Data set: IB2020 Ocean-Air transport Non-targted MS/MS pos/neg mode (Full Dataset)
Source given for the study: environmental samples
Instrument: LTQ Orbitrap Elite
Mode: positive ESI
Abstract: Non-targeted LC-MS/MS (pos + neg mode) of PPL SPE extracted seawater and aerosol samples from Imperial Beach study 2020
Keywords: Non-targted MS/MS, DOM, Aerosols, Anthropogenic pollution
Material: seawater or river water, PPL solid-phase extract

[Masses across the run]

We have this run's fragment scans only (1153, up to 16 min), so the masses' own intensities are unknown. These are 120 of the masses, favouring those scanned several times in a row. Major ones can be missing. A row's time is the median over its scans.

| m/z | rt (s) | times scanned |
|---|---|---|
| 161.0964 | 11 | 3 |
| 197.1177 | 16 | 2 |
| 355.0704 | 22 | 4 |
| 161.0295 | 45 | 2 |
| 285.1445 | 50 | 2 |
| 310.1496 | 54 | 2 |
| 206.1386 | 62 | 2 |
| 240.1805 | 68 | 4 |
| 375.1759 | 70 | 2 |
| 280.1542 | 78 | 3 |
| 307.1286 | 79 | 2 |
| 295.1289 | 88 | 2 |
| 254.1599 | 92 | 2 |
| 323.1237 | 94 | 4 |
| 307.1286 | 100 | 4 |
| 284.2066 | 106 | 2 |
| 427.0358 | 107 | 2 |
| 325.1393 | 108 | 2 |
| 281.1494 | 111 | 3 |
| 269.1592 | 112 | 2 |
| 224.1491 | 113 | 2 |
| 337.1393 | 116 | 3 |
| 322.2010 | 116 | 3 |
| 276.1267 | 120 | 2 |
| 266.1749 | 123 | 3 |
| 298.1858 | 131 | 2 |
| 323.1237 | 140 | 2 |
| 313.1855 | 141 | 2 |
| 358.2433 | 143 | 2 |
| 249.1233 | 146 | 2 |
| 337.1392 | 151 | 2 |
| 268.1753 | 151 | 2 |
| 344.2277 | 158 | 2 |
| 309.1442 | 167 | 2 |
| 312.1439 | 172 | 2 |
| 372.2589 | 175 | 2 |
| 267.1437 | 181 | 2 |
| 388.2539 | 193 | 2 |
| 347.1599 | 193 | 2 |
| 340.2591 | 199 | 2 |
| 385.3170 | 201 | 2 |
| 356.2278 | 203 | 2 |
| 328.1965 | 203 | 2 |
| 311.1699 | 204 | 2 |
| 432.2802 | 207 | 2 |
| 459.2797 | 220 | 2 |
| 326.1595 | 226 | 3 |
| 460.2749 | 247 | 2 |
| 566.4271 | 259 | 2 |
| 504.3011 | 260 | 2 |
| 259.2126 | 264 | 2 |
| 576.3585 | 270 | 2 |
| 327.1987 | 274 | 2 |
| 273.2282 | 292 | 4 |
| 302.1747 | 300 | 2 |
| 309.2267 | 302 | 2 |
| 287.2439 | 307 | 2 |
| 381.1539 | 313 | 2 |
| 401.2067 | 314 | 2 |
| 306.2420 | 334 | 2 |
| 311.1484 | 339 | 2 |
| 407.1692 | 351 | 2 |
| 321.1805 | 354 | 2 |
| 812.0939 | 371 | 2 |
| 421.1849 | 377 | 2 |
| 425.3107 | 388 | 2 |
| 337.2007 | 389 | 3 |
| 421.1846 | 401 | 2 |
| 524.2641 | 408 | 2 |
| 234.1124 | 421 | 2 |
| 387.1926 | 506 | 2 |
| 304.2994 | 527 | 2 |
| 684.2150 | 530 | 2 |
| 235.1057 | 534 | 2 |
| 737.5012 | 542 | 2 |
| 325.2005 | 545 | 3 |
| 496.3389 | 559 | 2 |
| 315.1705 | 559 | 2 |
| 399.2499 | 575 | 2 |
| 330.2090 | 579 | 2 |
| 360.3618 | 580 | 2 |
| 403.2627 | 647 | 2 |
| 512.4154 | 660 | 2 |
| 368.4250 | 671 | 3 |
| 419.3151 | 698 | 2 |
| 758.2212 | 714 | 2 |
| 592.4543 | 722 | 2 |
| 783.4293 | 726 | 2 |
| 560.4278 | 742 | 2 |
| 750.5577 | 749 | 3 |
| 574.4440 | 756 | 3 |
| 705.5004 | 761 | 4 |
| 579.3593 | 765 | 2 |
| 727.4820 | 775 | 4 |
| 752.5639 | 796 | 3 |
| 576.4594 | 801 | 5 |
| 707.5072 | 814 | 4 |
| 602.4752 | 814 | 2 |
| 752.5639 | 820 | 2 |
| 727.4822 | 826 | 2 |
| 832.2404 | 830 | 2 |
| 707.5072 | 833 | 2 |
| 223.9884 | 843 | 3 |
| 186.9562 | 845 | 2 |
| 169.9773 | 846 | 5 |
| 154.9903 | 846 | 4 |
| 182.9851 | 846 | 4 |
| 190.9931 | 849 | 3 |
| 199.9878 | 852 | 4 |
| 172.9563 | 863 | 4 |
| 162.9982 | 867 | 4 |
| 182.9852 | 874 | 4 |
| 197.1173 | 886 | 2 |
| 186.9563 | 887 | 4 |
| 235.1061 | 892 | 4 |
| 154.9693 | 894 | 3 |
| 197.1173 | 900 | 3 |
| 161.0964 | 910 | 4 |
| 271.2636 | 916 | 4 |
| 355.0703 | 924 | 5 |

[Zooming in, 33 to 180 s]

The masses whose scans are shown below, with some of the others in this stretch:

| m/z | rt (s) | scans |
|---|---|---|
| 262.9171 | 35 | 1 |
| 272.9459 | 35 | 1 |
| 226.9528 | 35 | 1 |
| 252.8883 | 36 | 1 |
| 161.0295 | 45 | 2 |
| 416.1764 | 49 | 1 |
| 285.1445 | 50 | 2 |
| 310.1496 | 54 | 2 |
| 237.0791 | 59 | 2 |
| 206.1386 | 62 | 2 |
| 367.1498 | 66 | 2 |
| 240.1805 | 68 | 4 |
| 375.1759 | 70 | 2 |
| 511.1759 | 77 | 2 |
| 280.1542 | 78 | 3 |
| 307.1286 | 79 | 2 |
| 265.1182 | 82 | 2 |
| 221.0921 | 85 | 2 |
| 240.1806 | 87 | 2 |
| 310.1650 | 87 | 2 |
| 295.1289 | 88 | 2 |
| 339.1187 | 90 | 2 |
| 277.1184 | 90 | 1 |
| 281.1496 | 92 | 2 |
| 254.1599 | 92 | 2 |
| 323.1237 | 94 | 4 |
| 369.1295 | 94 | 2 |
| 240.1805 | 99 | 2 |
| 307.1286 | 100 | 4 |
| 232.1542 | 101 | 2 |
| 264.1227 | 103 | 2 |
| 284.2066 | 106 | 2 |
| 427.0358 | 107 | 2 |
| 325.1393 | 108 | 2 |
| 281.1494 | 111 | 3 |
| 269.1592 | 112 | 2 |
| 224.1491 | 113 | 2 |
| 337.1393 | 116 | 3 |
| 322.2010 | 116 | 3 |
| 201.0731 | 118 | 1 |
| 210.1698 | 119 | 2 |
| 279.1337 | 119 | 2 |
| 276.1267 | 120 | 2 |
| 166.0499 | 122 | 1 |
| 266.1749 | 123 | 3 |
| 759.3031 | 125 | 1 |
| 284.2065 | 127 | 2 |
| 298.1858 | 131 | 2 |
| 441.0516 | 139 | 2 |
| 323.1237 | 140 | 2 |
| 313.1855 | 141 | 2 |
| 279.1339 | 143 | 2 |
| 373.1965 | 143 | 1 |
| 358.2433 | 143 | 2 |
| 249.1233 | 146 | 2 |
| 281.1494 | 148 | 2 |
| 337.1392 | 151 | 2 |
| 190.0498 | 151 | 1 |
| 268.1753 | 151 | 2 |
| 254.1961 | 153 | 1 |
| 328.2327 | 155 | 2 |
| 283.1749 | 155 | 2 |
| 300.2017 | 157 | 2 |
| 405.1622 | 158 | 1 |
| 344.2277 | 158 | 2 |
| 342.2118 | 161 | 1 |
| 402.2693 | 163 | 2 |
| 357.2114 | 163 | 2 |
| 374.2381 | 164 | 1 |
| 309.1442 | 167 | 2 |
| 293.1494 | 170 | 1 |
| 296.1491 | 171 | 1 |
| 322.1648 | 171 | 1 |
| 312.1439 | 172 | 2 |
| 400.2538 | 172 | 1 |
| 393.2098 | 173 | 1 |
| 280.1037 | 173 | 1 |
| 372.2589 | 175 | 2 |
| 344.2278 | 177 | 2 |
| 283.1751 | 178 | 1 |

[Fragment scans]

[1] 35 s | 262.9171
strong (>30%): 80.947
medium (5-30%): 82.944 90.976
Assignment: Likely inorganic or metal-containing ion.

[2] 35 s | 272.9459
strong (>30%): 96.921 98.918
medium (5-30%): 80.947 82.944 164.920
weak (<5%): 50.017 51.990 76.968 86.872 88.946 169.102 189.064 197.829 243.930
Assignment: Likely inorganic or metal-containing ion.

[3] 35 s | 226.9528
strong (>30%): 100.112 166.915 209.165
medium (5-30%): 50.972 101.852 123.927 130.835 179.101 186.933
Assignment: Likely salt cluster ion.

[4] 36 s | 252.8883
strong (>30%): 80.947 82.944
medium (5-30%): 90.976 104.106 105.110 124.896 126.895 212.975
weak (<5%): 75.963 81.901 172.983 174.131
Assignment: Likely inorganic or metal-containing ion.

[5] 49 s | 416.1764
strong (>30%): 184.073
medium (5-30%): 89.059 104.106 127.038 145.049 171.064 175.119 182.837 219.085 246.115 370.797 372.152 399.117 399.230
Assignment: Small ions: 145.049 C6H9O4+, 127.038 C6H7O3+, 104.106 C5H14NO+, 89.059 C4H9O2+.

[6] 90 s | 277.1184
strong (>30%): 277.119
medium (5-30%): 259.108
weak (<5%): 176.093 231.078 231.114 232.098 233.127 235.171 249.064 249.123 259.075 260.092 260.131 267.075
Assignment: Losses from the precursor: NH3 to 260.092, H2O to 259.108, CO to 249.123, CO2 to 233.127.

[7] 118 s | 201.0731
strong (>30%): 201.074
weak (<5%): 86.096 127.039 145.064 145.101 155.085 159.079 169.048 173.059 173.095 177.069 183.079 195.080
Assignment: Small ions: 155.085 C12H11+, 127.039 C6H7O3+.

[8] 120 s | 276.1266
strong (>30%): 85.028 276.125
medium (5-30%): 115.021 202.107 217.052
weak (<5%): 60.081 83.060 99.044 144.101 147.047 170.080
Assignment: Best ion formula, uncertain: C12H22NO4S+. A better scan would help confirm this.
Peak formulas, by exact mass:
m/z 276.125 C12H22NO4S+ precursor
m/z 217.052 C9H13O4S+ (C3H9N lost)
m/z 202.107 C9H16NO4+ (C3H6S lost)
m/z 170.080 C8H12NO3+ (C4H10OS lost)
m/z 144.101 C7H14NO2+ (C5H8O2S lost)
m/z 115.021 C5H7OS+ (C7H15NO3 lost)
m/z 99.044 C5H7O2+ (C7H15NO2S lost)
m/z 85.028 C4H5O2+ (C8H17NO2S lost)

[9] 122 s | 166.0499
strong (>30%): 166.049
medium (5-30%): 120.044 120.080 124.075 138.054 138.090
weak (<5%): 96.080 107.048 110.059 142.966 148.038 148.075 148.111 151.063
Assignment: Best ion formula, uncertain: C8H8NO3+.

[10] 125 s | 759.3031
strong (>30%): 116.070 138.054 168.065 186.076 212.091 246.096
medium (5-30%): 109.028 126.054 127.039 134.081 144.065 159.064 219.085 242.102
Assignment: Best ion formula, uncertain: C30H51N2O20+.
Peak formulas, by exact mass:
m/z 246.096 C10H16NO6+
m/z 242.102 C11H16NO5+
m/z 219.085 C9H15O6+
m/z 212.091 C10H14NO4+
m/z 186.076 C8H12NO4+
m/z 168.065 C8H10NO3+
m/z 159.064 C7H11O4+
m/z 144.065 C6H10NO3+
m/z 138.054 C7H8NO2+
m/z 134.081 C5H12NO3+
m/z 127.039 C6H7O3+
m/z 126.054 C6H8NO2+
m/z 116.070 C5H10NO2+
m/z 109.028 C6H5O2+

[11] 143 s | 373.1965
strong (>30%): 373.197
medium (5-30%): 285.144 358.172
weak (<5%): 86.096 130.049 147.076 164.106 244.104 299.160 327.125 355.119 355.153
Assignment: Tentative formulas, best first: C17H29N2O7+, score 0.68. Assuming C17H29N2O7+: fragment formulas: 299.160 C14H23N2O5+, 285.144 C13H21N2O5+, 164.106 C10H14NO+, 147.076 C5H11N2O3+, 130.049 C5H8NO3+, 86.096 C5H12N+.

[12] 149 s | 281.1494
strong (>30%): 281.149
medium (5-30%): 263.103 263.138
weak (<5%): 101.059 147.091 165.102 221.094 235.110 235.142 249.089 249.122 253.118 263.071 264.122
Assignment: Best ion formula, uncertain: C14H21N2O4+.
Peak formulas, by exact mass:
m/z 281.149 C14H21N2O4+ precursor
m/z 264.122 C14H18NO4+ (NH3 lost)
m/z 263.138 C14H19N2O3+ (H2O lost)
m/z 253.118 C12H17N2O4+ (C2H4 lost)
m/z 249.122 C13H17N2O3+ (CH4O lost)
m/z 165.102 C9H13N2O+ (C5H8O3 lost)
m/z 147.091 C9H11N2+ (C5H10O4 lost)
m/z 101.059 C5H9O2+ (C9H12N2O2 lost)

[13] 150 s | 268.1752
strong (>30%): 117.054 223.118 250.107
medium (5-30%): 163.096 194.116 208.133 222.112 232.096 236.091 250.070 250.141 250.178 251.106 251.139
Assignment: Ion C11H26NO6+, likely [M+NH4]+ of C11H22O6; structure open. A better scan would help confirm this.
Peak formulas, by exact mass:
m/z 223.118 C9H19O6+ (C2H7N lost)
m/z 163.096 C7H15O4+ (C4H11NO2 lost)
m/z 117.054 C5H9O3+

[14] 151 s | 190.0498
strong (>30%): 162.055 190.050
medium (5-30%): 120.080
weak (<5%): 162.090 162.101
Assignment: [M+H]+ of C10H7NO3; best candidate, uncertain: Kynurenic acid, O=C(O)c1cc(=O)c2ccccc2[nH]1.
Chance of each structure for C10H7NO3 [M+H]+:
0.61 Kynurenic acid, O=C(O)c1cc(=O)c2ccccc2[nH]1
0.05 8-hydroxy-2-quinolinecarboxylic acid, O=C(O)c1ccc2cccc(O)c2n1
0.34 something else
Peak formulas, by exact mass:
m/z 190.050 C10H8NO3+ precursor
m/z 162.055 C9H8NO2+ (CO lost)

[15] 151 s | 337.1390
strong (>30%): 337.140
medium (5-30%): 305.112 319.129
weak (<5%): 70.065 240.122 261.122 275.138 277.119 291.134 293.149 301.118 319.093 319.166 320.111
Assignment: Best ion formula, uncertain: C16H21N2O6+.
Peak formulas, by exact mass:
m/z 337.140 C16H21N2O6+ precursor
m/z 320.111 C16H18NO6+ (NH3 lost)
m/z 305.112 C15H17N2O5+ (CH4O lost)
m/z 301.118 C16H17N2O4+ (2 H2O lost)
m/z 293.149 C15H21N2O4+ (CO2 lost)
m/z 275.138 C15H19N2O3+ (CH2O3 lost)
m/z 261.122 C14H17N2O3+ (C2H4O3 lost)
m/z 240.122 C12H18NO4+ (C4H3NO2 lost)
m/z 70.065 C4H8N+

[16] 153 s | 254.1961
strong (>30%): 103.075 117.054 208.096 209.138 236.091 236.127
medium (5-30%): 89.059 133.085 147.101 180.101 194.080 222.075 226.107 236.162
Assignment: Best ion formula, uncertain: C11H28NO5+.
Peak formulas, by exact mass:
m/z 209.138 C9H21O5+ (C2H7N lost)
m/z 133.085 C6H13O3+
m/z 117.054 C5H9O3+
m/z 103.075 C5H11O2+
m/z 89.059 C4H9O2+

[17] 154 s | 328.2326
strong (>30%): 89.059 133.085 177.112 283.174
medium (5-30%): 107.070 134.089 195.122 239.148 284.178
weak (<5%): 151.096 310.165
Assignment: [M+NH4]+ of C14H30O7; best candidate, uncertain: CCOCCOCCOCCOCCOCCOCCO. Class: Organooxygen compounds.
Chance of each structure for C14H30O7 [M+NH4]+:
0.62 CCOCCOCCOCCOCCOCCOCCO
0.38 something else
Peak formulas, by exact mass:
m/z 283.174 C12H27O7+ (C2H7N lost)
m/z 239.148 C10H23O6+ (C4H11NO lost)
m/z 195.122 C8H19O5+ (C6H15NO2 lost)
m/z 177.112 C8H17O4+
m/z 151.096 C6H15O4+ (C8H19NO3 lost)
m/z 133.085 C6H13O3+
m/z 107.070 C4H11O3+
m/z 89.059 C4H9O2+

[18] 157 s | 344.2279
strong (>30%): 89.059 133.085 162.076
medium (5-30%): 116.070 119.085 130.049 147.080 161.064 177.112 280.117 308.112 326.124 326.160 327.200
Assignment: Best ion formula, uncertain: C14H34NO8+.
Peak formulas, by exact mass:
m/z 327.200 C14H31O8+ (NH3 lost)
m/z 177.112 C8H17O4+
m/z 162.076 C6H12NO4+
m/z 147.080 C10H11O+
m/z 133.085 C6H13O3+
m/z 119.085 C9H11+
m/z 89.059 C4H9O2+

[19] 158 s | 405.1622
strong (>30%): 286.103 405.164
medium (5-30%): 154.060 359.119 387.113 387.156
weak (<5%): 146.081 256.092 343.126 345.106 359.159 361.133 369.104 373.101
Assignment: Losses from the precursor: C2H6O to 359.119. Small ions: 154.060 C6H8N3O2+, 146.081 C6H12NO3+.

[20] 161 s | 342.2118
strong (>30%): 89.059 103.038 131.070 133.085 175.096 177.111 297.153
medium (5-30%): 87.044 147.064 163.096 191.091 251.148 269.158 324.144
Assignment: [M+NH4]+ of C14H28O8; a weak lead is CCOC(=O)COCCOCCOCCOCCOCCO or something close to it.
Chance of each structure for C14H28O8 [M+NH4]+:
0.42 CCOC(=O)COCCOCCOCCOCCOCCO
0.58 something else
Peak formulas, by exact mass:
m/z 297.153 C12H25O8+ (C2H7N lost)
m/z 269.158 C11H25O7+ (C3H7NO lost)
m/z 251.148 C11H23O6+ (C3H9NO2 lost)
m/z 177.111 C8H17O4+ (C6H15NO4 lost)
m/z 175.096 C8H15O4+
m/z 163.096 C7H15O4+ (C7H17NO4 lost)
m/z 147.064 C6H11O4+
m/z 133.085 C6H13O3+
m/z 131.070 C6H11O3+
m/z 103.038 C4H7O3+
m/z 89.059 C4H9O2+
m/z 87.044 C4H7O2+

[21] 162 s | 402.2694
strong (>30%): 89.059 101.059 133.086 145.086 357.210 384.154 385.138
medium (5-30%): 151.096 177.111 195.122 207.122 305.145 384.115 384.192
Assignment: Ion C17H40NO9+, likely [M+NH4]+ of C17H36O9; structure open.
Peak formulas, by exact mass:
m/z 357.210 C15H33O9+ (C2H7N lost)
m/z 207.122 C9H19O5+
m/z 195.122 C8H19O5+
m/z 177.111 C8H17O4+
m/z 151.096 C6H15O4+
m/z 145.086 C7H13O3+
m/z 133.086 C6H13O3+
m/z 101.059 C5H9O2+
m/z 89.059 C4H9O2+

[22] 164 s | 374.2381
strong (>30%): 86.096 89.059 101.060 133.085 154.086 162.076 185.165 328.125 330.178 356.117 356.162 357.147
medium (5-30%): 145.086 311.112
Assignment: Composition C15H36NO9+; not identified further. A better scan would help confirm this.

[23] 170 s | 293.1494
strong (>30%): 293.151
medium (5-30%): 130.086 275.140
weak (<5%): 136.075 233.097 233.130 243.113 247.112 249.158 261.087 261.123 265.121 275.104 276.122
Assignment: Losses from the precursor: NH3 to 276.122, CH4O to 261.123. Small ions: 136.075 C8H10NO+, 130.086 C6H12NO2+.

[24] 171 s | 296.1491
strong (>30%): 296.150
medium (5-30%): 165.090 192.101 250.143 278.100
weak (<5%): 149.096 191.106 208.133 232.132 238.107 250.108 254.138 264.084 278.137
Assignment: Losses from the precursor: H2O to 278.137, C2H2O to 254.138, CH2O2 to 250.143, C2H6O to 250.108. Small ions: 165.090 C10H13O2+, 149.096 C10H13O+.

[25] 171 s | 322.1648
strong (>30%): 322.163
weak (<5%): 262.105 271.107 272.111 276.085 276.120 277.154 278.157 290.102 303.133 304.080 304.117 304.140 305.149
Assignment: Best ion formula, uncertain: C17H24NO5+. This ion alone may not settle the call.

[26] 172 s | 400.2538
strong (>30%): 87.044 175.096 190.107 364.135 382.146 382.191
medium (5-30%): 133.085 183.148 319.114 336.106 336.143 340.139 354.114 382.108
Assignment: Best ion formula, uncertain: C17H38NO9+. A better scan would help confirm this.

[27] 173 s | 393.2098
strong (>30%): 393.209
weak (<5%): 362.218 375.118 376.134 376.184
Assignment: Best ion formula, uncertain: C16H34NaO9+. This ion alone may not settle the call.

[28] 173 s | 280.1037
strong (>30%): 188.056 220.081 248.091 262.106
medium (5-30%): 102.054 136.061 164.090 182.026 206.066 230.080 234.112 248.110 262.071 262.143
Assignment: Ion C11H14N5O4+, likely [M+H]+ of C11H13N5O4; structure open.

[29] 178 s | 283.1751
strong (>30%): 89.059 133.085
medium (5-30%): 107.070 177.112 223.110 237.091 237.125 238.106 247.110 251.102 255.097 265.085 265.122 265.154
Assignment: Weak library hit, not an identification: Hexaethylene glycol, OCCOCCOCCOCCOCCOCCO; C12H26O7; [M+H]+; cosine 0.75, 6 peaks. Tentative formulas, best first: C12H27O7+, score 0.55. If right, neutral C12H26O7, [M+H]+. Assuming C12H27O7+: assigned product ions: 177.112 C8H17O4+, 133.085 C6H13O3+, 107.070 C4H11O3+, 89.059 C4H9O2+.

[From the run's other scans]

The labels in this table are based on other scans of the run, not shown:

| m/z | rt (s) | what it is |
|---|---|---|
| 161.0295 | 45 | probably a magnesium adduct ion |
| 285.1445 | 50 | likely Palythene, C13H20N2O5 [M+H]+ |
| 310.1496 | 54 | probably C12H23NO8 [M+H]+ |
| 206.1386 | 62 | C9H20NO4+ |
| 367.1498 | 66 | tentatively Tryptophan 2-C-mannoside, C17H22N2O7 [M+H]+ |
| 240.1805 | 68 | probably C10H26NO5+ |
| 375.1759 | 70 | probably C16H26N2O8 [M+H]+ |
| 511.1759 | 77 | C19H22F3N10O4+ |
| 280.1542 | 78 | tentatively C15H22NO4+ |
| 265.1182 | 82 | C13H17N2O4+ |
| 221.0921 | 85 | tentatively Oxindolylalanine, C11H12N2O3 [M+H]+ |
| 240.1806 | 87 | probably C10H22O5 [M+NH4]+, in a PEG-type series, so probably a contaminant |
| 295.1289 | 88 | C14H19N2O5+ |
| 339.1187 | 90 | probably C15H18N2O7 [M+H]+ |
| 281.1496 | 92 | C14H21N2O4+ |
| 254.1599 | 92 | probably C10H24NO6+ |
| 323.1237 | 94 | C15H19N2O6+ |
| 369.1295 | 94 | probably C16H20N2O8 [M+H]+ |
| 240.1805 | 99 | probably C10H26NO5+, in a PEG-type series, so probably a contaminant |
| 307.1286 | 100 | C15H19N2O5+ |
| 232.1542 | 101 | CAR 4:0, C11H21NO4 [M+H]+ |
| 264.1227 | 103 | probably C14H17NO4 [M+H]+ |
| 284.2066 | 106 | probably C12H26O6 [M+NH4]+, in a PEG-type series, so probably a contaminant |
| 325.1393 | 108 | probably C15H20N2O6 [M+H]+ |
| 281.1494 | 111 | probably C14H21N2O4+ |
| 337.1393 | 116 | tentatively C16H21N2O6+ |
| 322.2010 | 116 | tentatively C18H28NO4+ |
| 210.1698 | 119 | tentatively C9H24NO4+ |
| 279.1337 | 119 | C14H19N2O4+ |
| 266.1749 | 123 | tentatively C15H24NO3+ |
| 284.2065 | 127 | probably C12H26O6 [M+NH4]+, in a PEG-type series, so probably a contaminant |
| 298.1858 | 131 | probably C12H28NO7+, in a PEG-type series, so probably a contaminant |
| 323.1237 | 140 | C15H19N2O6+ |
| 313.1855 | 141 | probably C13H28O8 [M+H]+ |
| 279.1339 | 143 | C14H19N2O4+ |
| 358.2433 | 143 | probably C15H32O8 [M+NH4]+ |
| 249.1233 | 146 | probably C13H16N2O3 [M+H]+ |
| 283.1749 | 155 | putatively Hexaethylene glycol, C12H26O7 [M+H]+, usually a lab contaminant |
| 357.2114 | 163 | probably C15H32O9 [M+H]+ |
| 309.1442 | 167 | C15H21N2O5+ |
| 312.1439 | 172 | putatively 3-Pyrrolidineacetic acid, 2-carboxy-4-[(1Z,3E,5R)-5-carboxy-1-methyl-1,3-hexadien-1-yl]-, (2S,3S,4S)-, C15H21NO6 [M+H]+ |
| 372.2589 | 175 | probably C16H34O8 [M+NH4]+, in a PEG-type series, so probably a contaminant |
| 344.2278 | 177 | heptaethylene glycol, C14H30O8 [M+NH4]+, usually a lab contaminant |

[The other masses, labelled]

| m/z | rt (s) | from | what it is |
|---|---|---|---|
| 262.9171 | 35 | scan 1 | probably an inorganic or metal-containing ion |
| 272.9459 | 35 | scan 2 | probably an inorganic or metal-containing ion |
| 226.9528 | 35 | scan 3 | probably a salt cluster ion |
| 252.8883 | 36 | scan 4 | probably an inorganic or metal-containing ion |
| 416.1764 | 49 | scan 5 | unassigned |
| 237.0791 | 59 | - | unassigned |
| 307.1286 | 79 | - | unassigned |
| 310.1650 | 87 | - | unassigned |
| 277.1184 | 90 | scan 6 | unassigned |
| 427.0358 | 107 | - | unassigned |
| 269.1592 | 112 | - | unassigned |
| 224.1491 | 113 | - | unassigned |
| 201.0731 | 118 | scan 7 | unassigned |
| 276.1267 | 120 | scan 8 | tentatively C12H22NO4S+ |
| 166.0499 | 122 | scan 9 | tentatively C8H8NO3+ |
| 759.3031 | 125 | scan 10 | tentatively C30H51N2O20+ |
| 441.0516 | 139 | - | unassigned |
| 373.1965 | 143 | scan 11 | unassigned |
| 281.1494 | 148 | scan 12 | tentatively C14H21N2O4+ |
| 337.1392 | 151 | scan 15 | tentatively C16H21N2O6+ |
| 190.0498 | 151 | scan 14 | tentatively Kynurenic acid, C10H7NO3 [M+H]+ |
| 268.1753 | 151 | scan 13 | probably C11H22O6 [M+NH4]+ |
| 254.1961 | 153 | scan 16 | tentatively C11H28NO5+ |
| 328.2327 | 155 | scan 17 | tentatively CCOCCOCCOCCOCCOCCOCCO, C14H30O7 [M+NH4]+, usually a lab contaminant |
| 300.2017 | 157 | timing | probably [M+NH4]+ of the molecule that gives 283.1749 (putatively Hexaethylene glycol), usually a lab contaminant |
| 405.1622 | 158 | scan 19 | unassigned |
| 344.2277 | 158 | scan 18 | tentatively C14H34NO8+, in a PEG-type series, so probably a contaminant |
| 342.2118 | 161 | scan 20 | tentatively CCOC(=O)COCCOCCOCCOCCOCCO or an isomer, C14H28O8 [M+NH4]+, usually a lab contaminant |
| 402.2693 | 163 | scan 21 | probably C17H36O9 [M+NH4]+ |
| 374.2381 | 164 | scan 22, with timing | probably [M+NH4]+ of the molecule that gives 357.2114 (C15H32O9) |
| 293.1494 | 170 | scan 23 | unassigned |
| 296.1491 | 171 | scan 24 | unassigned |
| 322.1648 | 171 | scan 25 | tentatively C17H24NO5+ |
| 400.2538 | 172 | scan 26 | tentatively C17H38NO9+, in a PEG-type series, so probably a contaminant |
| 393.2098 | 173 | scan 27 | tentatively C16H34NaO9+ |
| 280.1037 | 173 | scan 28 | probably C11H13N5O4 [M+H]+ |
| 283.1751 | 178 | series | likely an ethoxylated polymer, one of a series 44.026 Da apart in neutral mass |

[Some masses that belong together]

- At 155 s, 2 masses probably come from one molecule, putatively Hexaethylene glycol (C12H26O7), usually a lab contaminant: 283.1749 [M+H]+ and 300.2017 [M+NH4]+.
- At 163 s, 2 masses probably come from one molecule, C15H32O9: 357.2114 [M+H]+ and 374.2381 [M+NH4]+.